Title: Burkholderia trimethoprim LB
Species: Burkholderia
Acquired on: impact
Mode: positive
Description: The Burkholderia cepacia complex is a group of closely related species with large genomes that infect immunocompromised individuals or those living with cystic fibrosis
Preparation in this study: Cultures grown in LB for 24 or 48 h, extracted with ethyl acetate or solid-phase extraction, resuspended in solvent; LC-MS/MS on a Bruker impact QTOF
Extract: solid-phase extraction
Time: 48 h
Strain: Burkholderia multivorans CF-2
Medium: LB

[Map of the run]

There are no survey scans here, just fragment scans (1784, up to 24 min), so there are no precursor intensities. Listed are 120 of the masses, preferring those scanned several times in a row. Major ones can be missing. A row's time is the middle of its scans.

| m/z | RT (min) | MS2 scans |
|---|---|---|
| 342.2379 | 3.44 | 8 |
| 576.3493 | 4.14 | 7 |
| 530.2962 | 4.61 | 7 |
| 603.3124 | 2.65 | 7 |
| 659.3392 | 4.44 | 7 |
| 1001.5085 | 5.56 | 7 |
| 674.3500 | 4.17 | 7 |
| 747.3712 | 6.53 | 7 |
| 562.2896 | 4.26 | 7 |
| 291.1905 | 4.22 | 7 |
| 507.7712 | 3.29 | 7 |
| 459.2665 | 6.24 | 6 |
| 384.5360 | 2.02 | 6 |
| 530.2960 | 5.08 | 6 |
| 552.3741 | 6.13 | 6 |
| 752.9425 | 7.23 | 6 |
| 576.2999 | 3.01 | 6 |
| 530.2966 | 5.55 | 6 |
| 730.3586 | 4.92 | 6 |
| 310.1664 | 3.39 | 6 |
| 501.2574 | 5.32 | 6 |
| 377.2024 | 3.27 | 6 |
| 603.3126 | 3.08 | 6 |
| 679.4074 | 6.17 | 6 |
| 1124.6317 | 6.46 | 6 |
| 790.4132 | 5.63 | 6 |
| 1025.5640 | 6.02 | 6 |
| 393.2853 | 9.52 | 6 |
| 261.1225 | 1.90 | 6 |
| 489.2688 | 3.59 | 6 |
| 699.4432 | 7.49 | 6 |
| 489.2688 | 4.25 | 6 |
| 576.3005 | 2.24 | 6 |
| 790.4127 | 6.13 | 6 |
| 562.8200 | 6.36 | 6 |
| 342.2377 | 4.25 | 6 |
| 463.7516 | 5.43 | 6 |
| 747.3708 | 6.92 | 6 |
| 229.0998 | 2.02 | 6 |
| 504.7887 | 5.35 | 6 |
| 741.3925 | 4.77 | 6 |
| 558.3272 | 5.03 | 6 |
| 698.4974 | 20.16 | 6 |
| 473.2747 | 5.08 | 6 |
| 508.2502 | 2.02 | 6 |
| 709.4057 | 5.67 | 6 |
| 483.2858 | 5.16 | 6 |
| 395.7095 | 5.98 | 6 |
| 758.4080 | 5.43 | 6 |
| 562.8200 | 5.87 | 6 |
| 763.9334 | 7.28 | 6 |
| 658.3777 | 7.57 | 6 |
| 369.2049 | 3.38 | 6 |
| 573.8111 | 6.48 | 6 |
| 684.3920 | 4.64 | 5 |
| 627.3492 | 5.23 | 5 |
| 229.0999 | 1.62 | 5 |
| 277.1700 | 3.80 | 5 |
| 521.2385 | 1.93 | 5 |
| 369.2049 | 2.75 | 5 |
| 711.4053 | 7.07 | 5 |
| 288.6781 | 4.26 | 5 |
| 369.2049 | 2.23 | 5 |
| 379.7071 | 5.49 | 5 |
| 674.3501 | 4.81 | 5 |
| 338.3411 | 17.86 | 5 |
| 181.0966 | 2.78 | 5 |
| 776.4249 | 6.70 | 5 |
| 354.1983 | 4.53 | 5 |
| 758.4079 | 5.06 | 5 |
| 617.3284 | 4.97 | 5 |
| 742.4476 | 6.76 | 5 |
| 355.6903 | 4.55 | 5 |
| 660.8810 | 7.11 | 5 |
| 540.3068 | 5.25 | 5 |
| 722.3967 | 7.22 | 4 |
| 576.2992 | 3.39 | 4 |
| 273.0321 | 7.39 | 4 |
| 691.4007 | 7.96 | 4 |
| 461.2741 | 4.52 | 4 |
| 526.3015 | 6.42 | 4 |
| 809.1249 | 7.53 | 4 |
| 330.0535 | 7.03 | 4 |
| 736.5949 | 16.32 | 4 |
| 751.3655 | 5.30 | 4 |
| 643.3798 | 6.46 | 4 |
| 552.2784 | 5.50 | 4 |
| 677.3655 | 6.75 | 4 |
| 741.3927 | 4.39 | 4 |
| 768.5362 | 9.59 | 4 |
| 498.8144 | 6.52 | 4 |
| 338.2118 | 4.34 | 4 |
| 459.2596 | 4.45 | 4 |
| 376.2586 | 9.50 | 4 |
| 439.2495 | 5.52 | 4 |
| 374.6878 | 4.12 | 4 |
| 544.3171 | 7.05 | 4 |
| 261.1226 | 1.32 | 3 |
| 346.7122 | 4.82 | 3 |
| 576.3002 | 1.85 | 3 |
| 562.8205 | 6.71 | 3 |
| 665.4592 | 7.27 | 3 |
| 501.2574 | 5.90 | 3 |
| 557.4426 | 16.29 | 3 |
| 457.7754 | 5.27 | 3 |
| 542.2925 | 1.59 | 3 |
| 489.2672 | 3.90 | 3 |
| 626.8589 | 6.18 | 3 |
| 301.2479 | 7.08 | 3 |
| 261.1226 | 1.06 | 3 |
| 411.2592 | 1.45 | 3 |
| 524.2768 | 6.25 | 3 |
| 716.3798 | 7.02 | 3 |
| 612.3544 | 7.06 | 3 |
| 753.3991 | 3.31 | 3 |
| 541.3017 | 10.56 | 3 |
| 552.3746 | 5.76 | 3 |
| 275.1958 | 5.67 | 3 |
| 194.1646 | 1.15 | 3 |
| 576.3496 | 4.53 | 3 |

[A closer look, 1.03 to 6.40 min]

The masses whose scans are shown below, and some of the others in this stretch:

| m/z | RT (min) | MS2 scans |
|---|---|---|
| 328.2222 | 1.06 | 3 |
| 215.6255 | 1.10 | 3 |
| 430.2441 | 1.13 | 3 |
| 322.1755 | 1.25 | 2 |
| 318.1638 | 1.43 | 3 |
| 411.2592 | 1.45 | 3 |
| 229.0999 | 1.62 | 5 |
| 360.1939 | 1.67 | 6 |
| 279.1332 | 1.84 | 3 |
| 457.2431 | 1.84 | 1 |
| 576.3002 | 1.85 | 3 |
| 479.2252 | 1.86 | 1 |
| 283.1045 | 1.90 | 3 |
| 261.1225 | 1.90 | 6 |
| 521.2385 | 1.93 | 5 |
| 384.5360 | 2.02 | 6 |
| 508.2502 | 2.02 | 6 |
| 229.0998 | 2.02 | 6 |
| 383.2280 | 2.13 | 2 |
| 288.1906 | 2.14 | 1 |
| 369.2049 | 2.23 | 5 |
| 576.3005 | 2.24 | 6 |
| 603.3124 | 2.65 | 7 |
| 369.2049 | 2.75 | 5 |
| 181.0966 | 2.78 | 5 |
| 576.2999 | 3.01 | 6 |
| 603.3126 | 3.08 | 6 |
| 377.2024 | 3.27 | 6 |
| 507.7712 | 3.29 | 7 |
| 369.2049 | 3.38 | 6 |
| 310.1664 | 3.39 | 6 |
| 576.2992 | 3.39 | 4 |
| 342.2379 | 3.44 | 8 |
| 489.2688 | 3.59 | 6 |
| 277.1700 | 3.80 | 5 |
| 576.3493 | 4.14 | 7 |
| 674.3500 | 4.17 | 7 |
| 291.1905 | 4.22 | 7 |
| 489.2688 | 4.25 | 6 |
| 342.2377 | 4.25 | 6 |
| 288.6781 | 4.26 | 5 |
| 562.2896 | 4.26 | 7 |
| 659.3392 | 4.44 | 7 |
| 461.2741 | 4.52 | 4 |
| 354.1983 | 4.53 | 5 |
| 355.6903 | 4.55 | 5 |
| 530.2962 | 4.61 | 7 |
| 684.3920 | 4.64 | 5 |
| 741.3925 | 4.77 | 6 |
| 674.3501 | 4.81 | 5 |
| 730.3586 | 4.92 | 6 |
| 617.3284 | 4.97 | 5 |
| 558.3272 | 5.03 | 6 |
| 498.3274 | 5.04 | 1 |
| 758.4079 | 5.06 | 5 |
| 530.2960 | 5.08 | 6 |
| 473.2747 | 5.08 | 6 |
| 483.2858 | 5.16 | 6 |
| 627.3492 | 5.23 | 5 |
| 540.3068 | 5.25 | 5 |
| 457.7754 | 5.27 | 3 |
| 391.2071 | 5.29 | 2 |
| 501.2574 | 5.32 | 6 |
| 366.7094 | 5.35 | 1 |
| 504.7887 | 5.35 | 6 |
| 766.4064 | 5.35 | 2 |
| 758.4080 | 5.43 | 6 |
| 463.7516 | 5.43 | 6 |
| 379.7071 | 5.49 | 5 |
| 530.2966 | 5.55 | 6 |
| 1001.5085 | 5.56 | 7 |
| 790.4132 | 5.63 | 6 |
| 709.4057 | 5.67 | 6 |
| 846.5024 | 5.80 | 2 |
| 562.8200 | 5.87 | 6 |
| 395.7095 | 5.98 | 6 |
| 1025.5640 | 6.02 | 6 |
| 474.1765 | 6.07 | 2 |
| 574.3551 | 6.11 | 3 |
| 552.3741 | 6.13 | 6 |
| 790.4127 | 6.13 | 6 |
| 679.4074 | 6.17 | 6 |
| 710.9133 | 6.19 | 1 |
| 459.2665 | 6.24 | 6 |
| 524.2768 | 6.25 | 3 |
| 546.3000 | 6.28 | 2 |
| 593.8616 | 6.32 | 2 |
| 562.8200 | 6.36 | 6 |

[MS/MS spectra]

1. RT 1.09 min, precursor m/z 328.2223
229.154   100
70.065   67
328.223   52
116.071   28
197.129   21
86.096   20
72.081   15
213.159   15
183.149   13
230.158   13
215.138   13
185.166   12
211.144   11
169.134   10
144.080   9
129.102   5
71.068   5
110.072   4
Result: Tentatively Diprotin B, CC(C)CC(NC(=O)C1CCCN1C(=O)C(N)C(C)C)C(=O)O or a related isomer (C16H29N3O4, [M+H]+). Class: Carboxylic acids and derivatives.
Structure candidates for C16H29N3O4 [M+H]+, most likely first:
Diprotin B, CC(C)CC(NC(=O)C1CCCN1C(=O)C(N)C(C)C)C(=O)O (0.30)
CCC(C)C(NC(=O)C1CCCN1C(=O)C(N)C(C)C)C(=O)O (0.11)
not listed (0.59)
Peak formulas, by exact mass:
70.065 = C4H8N+
72.081 = C4H10N+
86.096 = C5H12N+
110.072 = C5H8N3+
116.071 = C5H10NO2+
129.102 = C6H13N2O+
144.080 = C10H10N+
169.134 = C9H17N2O+
185.166 = C10H21N2O+
197.129 = C10H17N2O2+
213.159 = C11H21N2O2+
215.138 = C10H19N2O3+
328.223 = C16H30N3O4+ (precursor)

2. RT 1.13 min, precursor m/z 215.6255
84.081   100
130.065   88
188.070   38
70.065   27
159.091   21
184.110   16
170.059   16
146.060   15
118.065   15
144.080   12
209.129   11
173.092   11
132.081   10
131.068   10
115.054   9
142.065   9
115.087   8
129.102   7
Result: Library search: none. No formula scored well.

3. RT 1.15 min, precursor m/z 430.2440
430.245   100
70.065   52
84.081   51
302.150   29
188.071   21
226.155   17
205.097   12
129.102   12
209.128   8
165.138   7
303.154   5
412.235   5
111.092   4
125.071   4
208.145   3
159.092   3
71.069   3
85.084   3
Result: [M+H]+ of C22H31N5O4; probably NCCCCC(N)C(=O)N1CCCC1C(=O)NC(Cc1c[nH]c2ccccc12)C(=O)O or a near isomer. Class: Carboxylic acids and derivatives.
Peak formulas, by exact mass:
70.065 = C4H8N+
84.081 = C5H10N+
111.092 = C6H11N2+
125.071 = C6H9N2O+
129.102 = C6H13N2O+
159.092 = C10H11N2+
165.138 = C10H17N2+
188.071 = C11H10NO2+
205.097 = C11H13N2O2+
208.145 = C11H18N3O+
209.128 = C11H17N2O2+
226.155 = C11H20N3O2+
302.150 = C16H20N3O3+
430.245 = C22H32N5O4+ (precursor)

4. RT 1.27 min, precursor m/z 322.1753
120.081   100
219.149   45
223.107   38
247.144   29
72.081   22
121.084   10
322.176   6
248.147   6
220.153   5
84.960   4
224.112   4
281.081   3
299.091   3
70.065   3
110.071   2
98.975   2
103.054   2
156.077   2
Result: [M+H]+ of C16H23N3O4; probably Val-Phe-Gly, CC(C)C(N)C(=O)NC(Cc1ccccc1)C(=O)NCC(=O)O or a near isomer. Class: Polypeptides.
Peak formulas, by exact mass:
72.081 = C4H10N+
219.149 = C13H19N2O+
223.107 = C11H15N2O3+ (loss of C5H9NO)
247.144 = C14H19N2O2+ (loss of C2H5NO2)
322.176 = C16H24N3O4+ (precursor)

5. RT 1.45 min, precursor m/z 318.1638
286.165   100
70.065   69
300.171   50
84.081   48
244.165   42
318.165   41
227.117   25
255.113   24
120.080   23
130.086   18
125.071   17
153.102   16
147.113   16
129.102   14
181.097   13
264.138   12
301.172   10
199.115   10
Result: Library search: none. No formula scored well. Neutral losses: C2H2O3 to 244.165. Low-mass fragments fit 153.102 C8H13N2O+, 147.113 C6H15N2O2+, 130.086 C6H12NO2+, 129.102 C6H13N2O+, 125.071 C6H9N2O+, 84.081 C5H10N+, 70.065 C4H8N+.

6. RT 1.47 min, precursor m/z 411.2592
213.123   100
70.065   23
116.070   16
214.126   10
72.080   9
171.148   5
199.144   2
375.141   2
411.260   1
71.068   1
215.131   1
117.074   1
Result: [M+H]+ of C20H34N4O5; probably CC(C)C(N)C(=O)NC(C(=O)N1CCCC1C(=O)N1CCCC1C(=O)O)C(C)C or a near isomer. Class: Polypeptides.
Peak formulas, by exact mass:
70.065 = C4H8N+
72.080 = C4H10N+
116.070 = C5H10NO2+
171.148 = C9H19N2O+
213.123 = C10H17N2O3+
411.260 = C20H35N4O5+ (precursor)

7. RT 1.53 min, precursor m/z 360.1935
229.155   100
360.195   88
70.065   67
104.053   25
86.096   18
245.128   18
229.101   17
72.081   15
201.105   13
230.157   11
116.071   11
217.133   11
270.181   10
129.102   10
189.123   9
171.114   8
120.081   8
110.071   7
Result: Likely formula C16H29N3O4S ([M+H]+, ion C16H30N3O4S+).
Structure candidates for C16H29N3O4S [M+H]+, most likely first:
Met-Pro-Ile, CCC(C)C(NC(=O)C1CCCN1C(=O)C(N)CCSC)C(=O)O (0.19)
Met-Pro-Leu, CSCCC(N)C(=O)N1CCCC1C(=O)NC(CC(C)C)C(=O)O (0.08)
Met-Ile-Pro, CCC(C)C(NC(=O)C(N)CCSC)C(=O)N1CCCC1C(=O)O (0.07)
Met-Leu-Pro, CSCCC(N)C(=O)NC(CC(C)C)C(=O)N1CCCC1C(=O)O (0.03)
not listed (0.63)
Peak formulas, by exact mass:
70.065 = C4H8N+
72.081 = C4H10N+
86.096 = C5H12N+
104.053 = C4H10NS+
110.071 = C5H8N3+
116.071 = C5H10NO2+
129.102 = C6H13N2O+
189.123 = C8H17N2O3+
201.105 = C9H17N2OS+
217.133 = C13H17N2O+
229.101 = C10H17N2O2S+
245.128 = C14H17N2O2+
270.181 = C13H24N3O3+ (loss of C3H6OS)
360.195 = C16H30N3O4S+ (precursor)

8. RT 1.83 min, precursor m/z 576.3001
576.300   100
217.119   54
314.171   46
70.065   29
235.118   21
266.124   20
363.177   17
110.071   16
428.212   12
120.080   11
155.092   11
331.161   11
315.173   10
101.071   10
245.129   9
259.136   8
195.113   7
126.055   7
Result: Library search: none. No formula scored well. Low-mass fragments fit 155.092 C6H11N4O+, 126.055 C6H8NO2+, 110.071 C5H8N3+, 101.071 C4H9N2O+, 70.065 C4H8N+.

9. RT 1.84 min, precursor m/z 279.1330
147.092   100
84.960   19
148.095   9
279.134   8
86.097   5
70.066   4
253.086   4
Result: [M+H]+ of C14H18N2O4, probably alpha-ribazole, Cc1cc2ncn(C3OC(CO)C(O)C3O)c2cc1C. Class: Nucleoside and nucleotide analogues.
Structure candidates for C14H18N2O4 [M+H]+, most likely first:
alpha-ribazole, Cc1cc2ncn(C3OC(CO)C(O)C3O)c2cc1C (0.81)
not listed (0.19)
Peak formulas, by exact mass:
86.097 = C5H12N+
147.092 = C9H11N2+
279.134 = C14H19N2O4+ (precursor)

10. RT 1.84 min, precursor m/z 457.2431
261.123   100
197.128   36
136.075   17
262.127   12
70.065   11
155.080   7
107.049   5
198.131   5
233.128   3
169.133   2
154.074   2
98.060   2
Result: Tentatively Mabetailiamide, CC(C)C1NC(=O)C2CCCN2C(=O)C(Cc2ccc(O)cc2)NC(=O)C2CCCN2C1=O or a related isomer (C24H32N4O5, [M+H]+). Class: Carboxylic acids and derivatives.
Peak formulas, by exact mass:
70.065 = C4H8N+
107.049 = C7H7O+
136.075 = C8H10NO+
155.080 = C7H11N2O2+
197.128 = C10H17N2O2+
261.123 = C14H17N2O3+

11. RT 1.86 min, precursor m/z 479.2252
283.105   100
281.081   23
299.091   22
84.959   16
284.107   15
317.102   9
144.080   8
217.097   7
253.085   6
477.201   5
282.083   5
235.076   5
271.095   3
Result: Comes out with scan 10, and together they fit one molecule, C24H32N4O5, as [M+H]+ there and [M+Na]+ here. Tentatively Mabetailiamide, CC(C)C1NC(=O)C2CCCN2C(=O)C(Cc2ccc(O)cc2)NC(=O)C2CCCN2C1=O or a related isomer (C24H32N4O5, [M+Na]+). This ion alone may not settle the call.
Peak formulas, by exact mass:
144.080 = C10H10N+
217.097 = C12H13N2O2+
253.085 = C16H13O3+
281.081 = C17H13O4+
283.105 = C14H16N2NaO3+
299.091 = C17H15O5+

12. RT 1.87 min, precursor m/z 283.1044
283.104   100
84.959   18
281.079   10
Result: Ion formula C14H16N2NaO3+; adduct and structure open. May be an in-source fragment.

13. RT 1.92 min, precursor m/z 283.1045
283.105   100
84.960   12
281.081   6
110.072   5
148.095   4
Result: Ion formula C14H16N2NaO3+; adduct and structure open. This ion alone may not settle the call.

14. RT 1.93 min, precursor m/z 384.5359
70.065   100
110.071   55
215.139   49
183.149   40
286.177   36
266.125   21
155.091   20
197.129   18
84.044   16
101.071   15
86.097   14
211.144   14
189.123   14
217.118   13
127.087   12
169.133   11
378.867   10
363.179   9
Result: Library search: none. No formula scored well. Low-mass fragments fit 169.133 C9H17N2O+, 127.087 C6H11N2O+, 110.071 C5H8N3+, 101.071 C4H9N2O+, 86.097 C5H12N+, 84.044 C4H6NO+, 70.065 C4H8N+.

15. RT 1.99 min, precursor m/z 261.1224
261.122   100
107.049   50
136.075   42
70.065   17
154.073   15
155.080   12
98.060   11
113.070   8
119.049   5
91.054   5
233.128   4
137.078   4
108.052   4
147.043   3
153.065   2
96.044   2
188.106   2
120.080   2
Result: Neutral formula C14H16N2O3 ([M+H]+); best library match cyclo(tyrosyl-prolyl), SMILES O=C1C(Cc2ccc(O)cc2)N=C(O)C2CCCN12. Regioisomers cannot be ruled out by MS2.
Peak formulas, by exact mass:
70.065 = C4H8N+ pyrrolinium (proline/pyrrolidine immonium)
91.054 = C7H7+ benzyl/tropylium
98.060 = C5H8NO+
107.049 = C7H7O+ hydroxybenzyl
113.070 = C5H9N2O+
119.049 = C8H7O+
136.075 = C8H10NO+ tyrosine immonium
147.043 = C9H7O2+
153.065 = C7H9N2O2+
154.073 = C7H10N2O2+•
188.106 = C12H14NO+ (loss of C2H3NO2)
233.128 = C13H17N2O2+ (loss of CO)
261.122 = C14H17N2O3+ (precursor)

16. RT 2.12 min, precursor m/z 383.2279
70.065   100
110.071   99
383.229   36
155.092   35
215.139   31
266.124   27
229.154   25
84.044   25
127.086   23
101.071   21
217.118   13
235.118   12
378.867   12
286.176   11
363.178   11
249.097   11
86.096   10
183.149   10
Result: Ion formula probably C18H31N4O5+.
Peak formulas, by exact mass:
70.065 = C4H8N+
84.044 = C4H6NO+
86.096 = C5H12N+
101.071 = C4H9N2O+
110.071 = C5H8N3+
127.086 = C6H11N2O+
155.092 = C6H11N4O+
215.139 = C10H19N2O3+
217.118 = C9H17N2O4+
235.118 = C11H15N4O2+
286.176 = C13H24N3O4+ (loss of C5H7NO)
383.229 = C18H31N4O5+ (precursor)

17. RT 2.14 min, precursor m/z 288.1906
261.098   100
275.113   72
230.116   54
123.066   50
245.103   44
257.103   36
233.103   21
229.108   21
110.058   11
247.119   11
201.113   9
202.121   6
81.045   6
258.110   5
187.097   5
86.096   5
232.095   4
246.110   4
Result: Ion formula probably C13H26N3O4+. Some main peaks are unassigned, so the spectrum may be mixed.

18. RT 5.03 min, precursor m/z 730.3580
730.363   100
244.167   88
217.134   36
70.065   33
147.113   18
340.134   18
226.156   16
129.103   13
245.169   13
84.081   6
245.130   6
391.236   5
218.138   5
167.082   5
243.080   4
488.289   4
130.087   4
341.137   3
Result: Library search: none. No formula scored well. Low-mass fragments fit 84.081 C5H10N+, 70.065 C4H8N+.

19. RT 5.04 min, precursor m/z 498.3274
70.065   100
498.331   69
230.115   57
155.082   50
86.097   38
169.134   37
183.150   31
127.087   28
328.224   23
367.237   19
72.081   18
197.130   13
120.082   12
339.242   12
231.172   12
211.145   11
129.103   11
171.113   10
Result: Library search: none. No formula scored well. Low-mass fragments fit 127.087 C6H11N2O+, 86.097 C5H12N+, 72.081 C4H10N+, 70.065 C4H8N+.

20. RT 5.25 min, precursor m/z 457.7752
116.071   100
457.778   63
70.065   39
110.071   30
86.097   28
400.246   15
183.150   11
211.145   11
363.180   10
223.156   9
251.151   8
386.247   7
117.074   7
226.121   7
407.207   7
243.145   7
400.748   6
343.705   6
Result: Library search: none. No formula scored well. Low-mass fragments fit 116.071 C5H10NO2+, 110.071 C5H8N3+, 86.097 C5H12N+, 70.065 C4H8N+.

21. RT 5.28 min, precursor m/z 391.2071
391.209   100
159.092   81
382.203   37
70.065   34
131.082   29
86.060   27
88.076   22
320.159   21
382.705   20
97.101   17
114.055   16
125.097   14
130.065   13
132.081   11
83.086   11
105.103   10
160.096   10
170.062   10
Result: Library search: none. No formula scored well. Low-mass fragments fit 130.065 C9H8N+, 125.097 C8H13O+, 114.055 C5H8NO2+, 97.101 C7H13+, 88.076 C4H10NO+, 86.060 C4H8NO+, 83.086 C6H11+, 70.065 C4H8N+.

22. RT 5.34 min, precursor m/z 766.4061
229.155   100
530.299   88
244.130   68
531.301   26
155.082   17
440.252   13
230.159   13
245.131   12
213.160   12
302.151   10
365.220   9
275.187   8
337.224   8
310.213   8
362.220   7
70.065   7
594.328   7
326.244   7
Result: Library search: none. No formula scored well. Low-mass fragments fit 155.082 C7H11N2O2+, 70.065 C4H8N+.

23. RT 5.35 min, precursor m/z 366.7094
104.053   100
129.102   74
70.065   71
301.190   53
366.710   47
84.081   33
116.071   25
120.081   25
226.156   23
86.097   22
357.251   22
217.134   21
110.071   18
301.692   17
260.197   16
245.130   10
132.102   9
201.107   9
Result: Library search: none. No formula scored well. Low-mass fragments fit 132.102 C6H14NO2+, 129.102 C6H13N2O+, 116.071 C5H10NO2+, 110.071 C5H8N3+, 84.081 C5H10N+, 70.065 C4H8N+.

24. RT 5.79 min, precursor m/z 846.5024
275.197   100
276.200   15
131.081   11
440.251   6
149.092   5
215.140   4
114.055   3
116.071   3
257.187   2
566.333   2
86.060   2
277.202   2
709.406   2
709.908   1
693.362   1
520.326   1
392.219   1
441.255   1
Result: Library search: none. No formula scored well. Low-mass fragments fit 149.092 C5H13N2O3+, 131.081 C5H11N2O2+.

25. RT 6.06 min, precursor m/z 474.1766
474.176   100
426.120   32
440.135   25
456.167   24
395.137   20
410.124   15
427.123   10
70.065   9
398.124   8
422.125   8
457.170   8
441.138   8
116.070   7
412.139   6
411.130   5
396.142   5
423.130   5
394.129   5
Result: Likely formula C25H23N5O5 ([M+H]+, ion C25H24N5O5+).
Peak formulas, by exact mass:
70.065 = C4H8N+
116.070 = C5H10NO2+
394.129 = C23H16N5O2+
398.124 = C22H16N5O3+ (loss of C3H8O2)
410.124 = C23H16N5O3+
412.139 = C23H18N5O3+ (loss of C2H6O2)
422.125 = C24H16N5O3+
426.120 = C23H16N5O4+
440.135 = C24H18N5O4+
456.167 = C25H22N5O4+ (loss of H2O)
474.176 = C25H24N5O5+ (precursor)

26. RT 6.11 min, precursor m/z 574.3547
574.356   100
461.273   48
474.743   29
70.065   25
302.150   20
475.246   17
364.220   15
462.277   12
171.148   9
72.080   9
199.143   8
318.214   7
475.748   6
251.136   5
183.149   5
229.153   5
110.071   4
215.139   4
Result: Likely formula C28H49N5O6 ([M+Na]+, ion C28H49N5NaO6+). This scan alone may not settle the call.
Structure candidates for C28H49N5O6 [M+Na]+, most likely first:
CCC(C)C(N)C(=O)N1CCCC1C(=O)NC(C(=O)N1CCCC1C(=O)NC(C(=O)O)C(C)CC)C(C)CC (in silico) (0.07)
CC(C)CC(N)C(=O)N1CCCC1C(=O)NC(CC(C)C)C(=O)N1CCCC1C(=O)NC(CC(C)C)C(=O)O (0.04)
not listed (0.89)
Peak formulas, by exact mass:
70.065 = C4H8N+
72.080 = C4H10N+
110.071 = C5H8N3+
171.148 = C9H19N2O+
199.143 = C10H19N2O2+
215.139 = C10H19N2O3+
251.136 = C11H20N2NaO3+
302.150 = C16H20N3O3+
461.273 = C22H38N4NaO5+
574.356 = C28H49N5NaO6+ (precursor)

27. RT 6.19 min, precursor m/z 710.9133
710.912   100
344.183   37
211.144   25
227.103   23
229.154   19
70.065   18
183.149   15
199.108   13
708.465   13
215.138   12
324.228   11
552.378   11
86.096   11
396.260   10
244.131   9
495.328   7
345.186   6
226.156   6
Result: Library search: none. No formula scored well. Low-mass fragments fit 86.096 C5H12N+, 70.065 C4H8N+.

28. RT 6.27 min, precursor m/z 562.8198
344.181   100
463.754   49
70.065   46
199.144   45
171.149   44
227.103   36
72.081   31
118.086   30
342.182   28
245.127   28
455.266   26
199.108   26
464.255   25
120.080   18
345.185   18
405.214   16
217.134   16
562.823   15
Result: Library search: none. No formula scored well. Low-mass fragments fit 171.149 C9H19N2O+, 118.086 C5H12NO2+, 72.081 C4H10N+, 70.065 C4H8N+.

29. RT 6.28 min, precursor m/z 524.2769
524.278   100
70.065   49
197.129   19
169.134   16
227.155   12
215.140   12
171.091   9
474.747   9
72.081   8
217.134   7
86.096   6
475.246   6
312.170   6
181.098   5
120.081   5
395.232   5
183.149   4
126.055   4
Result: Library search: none. No formula scored well. Low-mass fragments fit 171.091 C11H11N2+, 169.134 C9H17N2O+, 126.055 C6H8NO2+, 86.096 C5H12N+, 72.081 C4H10N+, 70.065 C4H8N+.

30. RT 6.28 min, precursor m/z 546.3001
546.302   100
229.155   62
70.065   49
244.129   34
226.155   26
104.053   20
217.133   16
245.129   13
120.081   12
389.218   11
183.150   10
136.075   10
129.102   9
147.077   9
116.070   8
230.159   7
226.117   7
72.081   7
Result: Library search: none. No formula scored well. Low-mass fragments fit 136.075 C8H10NO+, 129.102 C6H13N2O+, 116.070 C5H10NO2+, 72.081 C4H10N+, 70.065 C4H8N+.

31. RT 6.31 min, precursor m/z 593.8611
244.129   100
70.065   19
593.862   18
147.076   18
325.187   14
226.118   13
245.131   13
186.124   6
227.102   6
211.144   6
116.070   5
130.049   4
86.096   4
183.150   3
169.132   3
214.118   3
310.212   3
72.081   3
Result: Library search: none. No formula scored well. Low-mass fragments fit 147.076 C5H11N2O3+, 70.065 C4H8N+.

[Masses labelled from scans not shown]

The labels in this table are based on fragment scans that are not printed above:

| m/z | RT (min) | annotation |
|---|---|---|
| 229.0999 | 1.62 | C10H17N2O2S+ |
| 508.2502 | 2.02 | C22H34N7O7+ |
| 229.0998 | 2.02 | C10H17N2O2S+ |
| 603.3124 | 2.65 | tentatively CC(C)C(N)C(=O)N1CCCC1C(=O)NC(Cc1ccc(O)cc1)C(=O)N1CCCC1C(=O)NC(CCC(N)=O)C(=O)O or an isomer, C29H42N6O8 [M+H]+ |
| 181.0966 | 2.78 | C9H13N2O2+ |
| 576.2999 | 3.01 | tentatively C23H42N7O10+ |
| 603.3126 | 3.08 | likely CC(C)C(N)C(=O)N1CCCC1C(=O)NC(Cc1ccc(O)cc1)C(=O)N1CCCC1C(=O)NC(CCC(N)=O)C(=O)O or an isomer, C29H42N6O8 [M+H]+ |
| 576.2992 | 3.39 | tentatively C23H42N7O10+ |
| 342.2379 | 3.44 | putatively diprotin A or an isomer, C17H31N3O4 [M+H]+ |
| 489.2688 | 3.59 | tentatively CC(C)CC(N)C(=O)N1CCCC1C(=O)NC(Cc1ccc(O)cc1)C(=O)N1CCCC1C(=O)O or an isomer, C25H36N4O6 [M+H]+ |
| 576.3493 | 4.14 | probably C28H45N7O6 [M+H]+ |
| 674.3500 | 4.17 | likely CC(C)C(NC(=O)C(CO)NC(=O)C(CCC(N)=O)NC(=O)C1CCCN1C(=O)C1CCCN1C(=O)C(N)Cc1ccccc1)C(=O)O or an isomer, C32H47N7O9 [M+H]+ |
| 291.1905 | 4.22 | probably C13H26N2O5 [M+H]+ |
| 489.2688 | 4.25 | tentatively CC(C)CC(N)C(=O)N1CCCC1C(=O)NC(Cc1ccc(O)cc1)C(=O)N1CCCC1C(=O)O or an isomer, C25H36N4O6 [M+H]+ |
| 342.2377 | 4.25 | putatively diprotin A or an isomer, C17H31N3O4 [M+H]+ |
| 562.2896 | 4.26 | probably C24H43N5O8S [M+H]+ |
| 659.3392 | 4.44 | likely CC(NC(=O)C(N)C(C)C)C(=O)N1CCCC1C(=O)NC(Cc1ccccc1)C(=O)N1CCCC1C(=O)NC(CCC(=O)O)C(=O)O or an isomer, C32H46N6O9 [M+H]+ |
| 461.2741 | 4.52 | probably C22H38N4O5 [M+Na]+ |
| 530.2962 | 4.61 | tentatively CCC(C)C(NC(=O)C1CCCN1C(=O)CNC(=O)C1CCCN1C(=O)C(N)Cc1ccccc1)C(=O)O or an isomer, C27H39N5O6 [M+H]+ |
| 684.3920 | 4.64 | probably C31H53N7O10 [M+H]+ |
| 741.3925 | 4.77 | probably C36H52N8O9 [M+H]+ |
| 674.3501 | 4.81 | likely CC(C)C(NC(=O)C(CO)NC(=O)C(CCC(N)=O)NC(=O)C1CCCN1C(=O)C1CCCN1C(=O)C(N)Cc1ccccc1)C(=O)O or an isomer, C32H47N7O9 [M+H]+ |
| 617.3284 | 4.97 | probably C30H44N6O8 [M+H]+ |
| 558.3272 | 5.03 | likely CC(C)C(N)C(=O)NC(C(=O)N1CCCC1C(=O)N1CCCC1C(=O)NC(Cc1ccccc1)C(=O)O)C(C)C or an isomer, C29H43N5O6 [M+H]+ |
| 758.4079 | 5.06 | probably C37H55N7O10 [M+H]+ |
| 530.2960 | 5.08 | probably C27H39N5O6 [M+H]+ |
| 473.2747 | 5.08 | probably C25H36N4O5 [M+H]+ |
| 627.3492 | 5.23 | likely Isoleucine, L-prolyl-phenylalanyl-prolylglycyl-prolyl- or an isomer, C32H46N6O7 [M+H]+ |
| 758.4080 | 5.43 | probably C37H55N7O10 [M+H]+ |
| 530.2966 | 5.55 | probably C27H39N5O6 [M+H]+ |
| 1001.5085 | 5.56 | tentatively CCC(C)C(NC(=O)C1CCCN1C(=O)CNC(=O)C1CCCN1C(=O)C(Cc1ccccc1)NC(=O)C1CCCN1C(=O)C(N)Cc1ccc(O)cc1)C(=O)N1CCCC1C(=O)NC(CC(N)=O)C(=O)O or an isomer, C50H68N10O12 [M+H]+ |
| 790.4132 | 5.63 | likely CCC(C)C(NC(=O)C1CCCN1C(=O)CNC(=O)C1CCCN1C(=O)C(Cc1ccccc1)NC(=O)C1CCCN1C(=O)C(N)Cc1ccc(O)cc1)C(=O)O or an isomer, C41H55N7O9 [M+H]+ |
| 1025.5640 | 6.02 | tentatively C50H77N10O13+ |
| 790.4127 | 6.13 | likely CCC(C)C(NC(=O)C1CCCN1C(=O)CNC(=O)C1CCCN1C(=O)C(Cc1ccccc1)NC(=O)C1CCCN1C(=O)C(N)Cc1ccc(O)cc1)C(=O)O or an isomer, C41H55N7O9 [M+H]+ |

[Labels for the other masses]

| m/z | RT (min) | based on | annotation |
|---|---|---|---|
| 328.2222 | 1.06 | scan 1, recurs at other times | tentatively Diprotin B or an isomer, C16H29N3O4 [M+H]+ (perhaps background, or a peak's tail) |
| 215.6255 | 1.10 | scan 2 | unassigned |
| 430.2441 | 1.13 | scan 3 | likely NCCCCC(N)C(=O)N1CCCC1C(=O)NC(Cc1c[nH]c2ccccc12)C(=O)O or an isomer, C22H31N5O4 [M+H]+ |
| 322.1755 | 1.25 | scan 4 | likely Val-Phe-Gly or an isomer, C16H23N3O4 [M+H]+ |
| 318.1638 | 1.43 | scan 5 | unassigned |
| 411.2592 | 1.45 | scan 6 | likely CC(C)C(N)C(=O)NC(C(=O)N1CCCC1C(=O)N1CCCC1C(=O)O)C(C)C or an isomer, C20H34N4O5 [M+H]+ |
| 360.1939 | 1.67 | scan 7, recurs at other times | probably C16H29N3O4S [M+H]+ (perhaps background, or a peak's tail) |
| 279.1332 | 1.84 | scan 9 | likely alpha-ribazole, C14H18N2O4 [M+H]+ |
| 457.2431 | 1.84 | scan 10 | tentatively Mabetailiamide or an isomer, C24H32N4O5 [M+H]+ |
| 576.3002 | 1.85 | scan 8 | unassigned |
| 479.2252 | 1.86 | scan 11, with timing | probably [M+Na]+ of the molecule that gives 457.2431 (tentatively Mabetailiamide or an isomer) |
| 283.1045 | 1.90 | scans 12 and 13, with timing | probably [M+Na]+ of the molecule that gives 261.1225 (putatively cyclo(tyrosyl-prolyl)) |
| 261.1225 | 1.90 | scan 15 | putatively cyclo(tyrosyl-prolyl), C14H16N2O3 [M+H]+ |
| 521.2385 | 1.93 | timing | probably [2M+H]+ of the molecule that gives 261.1225 (putatively cyclo(tyrosyl-prolyl)) |
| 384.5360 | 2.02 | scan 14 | unassigned |
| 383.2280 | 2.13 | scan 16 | tentatively C18H31N4O5+ |
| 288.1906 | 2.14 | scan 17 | tentatively C13H26N3O4+ (the spectrum may be mixed) |
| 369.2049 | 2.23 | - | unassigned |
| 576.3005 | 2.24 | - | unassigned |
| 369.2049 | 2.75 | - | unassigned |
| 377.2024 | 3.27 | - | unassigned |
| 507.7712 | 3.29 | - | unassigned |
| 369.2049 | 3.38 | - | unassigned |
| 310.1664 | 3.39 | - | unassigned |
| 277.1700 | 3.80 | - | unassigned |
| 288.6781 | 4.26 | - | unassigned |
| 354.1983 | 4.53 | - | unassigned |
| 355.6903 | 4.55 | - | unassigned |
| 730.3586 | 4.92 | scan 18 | unassigned |
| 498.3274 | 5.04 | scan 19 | unassigned |
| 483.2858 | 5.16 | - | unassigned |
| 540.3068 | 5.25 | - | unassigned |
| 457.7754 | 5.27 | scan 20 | unassigned |
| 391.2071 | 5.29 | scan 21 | unassigned |
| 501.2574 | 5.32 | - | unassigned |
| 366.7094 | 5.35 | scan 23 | unassigned |
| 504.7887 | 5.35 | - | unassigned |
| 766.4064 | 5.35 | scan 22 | unassigned |
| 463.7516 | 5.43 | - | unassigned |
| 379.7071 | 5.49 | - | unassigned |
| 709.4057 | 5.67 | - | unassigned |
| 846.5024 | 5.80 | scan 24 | unassigned |
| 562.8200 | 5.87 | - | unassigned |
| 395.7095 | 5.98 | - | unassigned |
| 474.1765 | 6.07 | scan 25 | probably C25H23N5O5 [M+H]+ |
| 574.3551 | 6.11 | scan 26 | probably C28H49N5O6 [M+Na]+ |
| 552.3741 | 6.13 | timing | probably [M+H]+ of the molecule that gives 574.3551 (C28H49N5O6) |
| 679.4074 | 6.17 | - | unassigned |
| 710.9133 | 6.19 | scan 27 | unassigned |
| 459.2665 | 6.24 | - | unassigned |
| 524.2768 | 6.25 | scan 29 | unassigned |
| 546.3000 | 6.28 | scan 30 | unassigned |
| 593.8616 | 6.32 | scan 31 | unassigned |
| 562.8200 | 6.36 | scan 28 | unassigned |

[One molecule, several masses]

- At 1.84 min, 2 masses probably come from one molecule, tentatively Mabetailiamide or an isomer (C24H32N4O5): 457.2431 [M+H]+ and 479.2252 [M+Na]+.
- At 1.90 min, 3 masses probably come from one molecule, putatively cyclo(tyrosyl-prolyl) (C14H16N2O3): 261.1225 [M+H]+, 283.1045 [M+Na]+ and 521.2385 [2M+H]+.
- At 6.11 min, 2 masses probably come from one molecule, C28H49N5O6: 574.3551 [M+Na]+ and 552.3741 [M+H]+.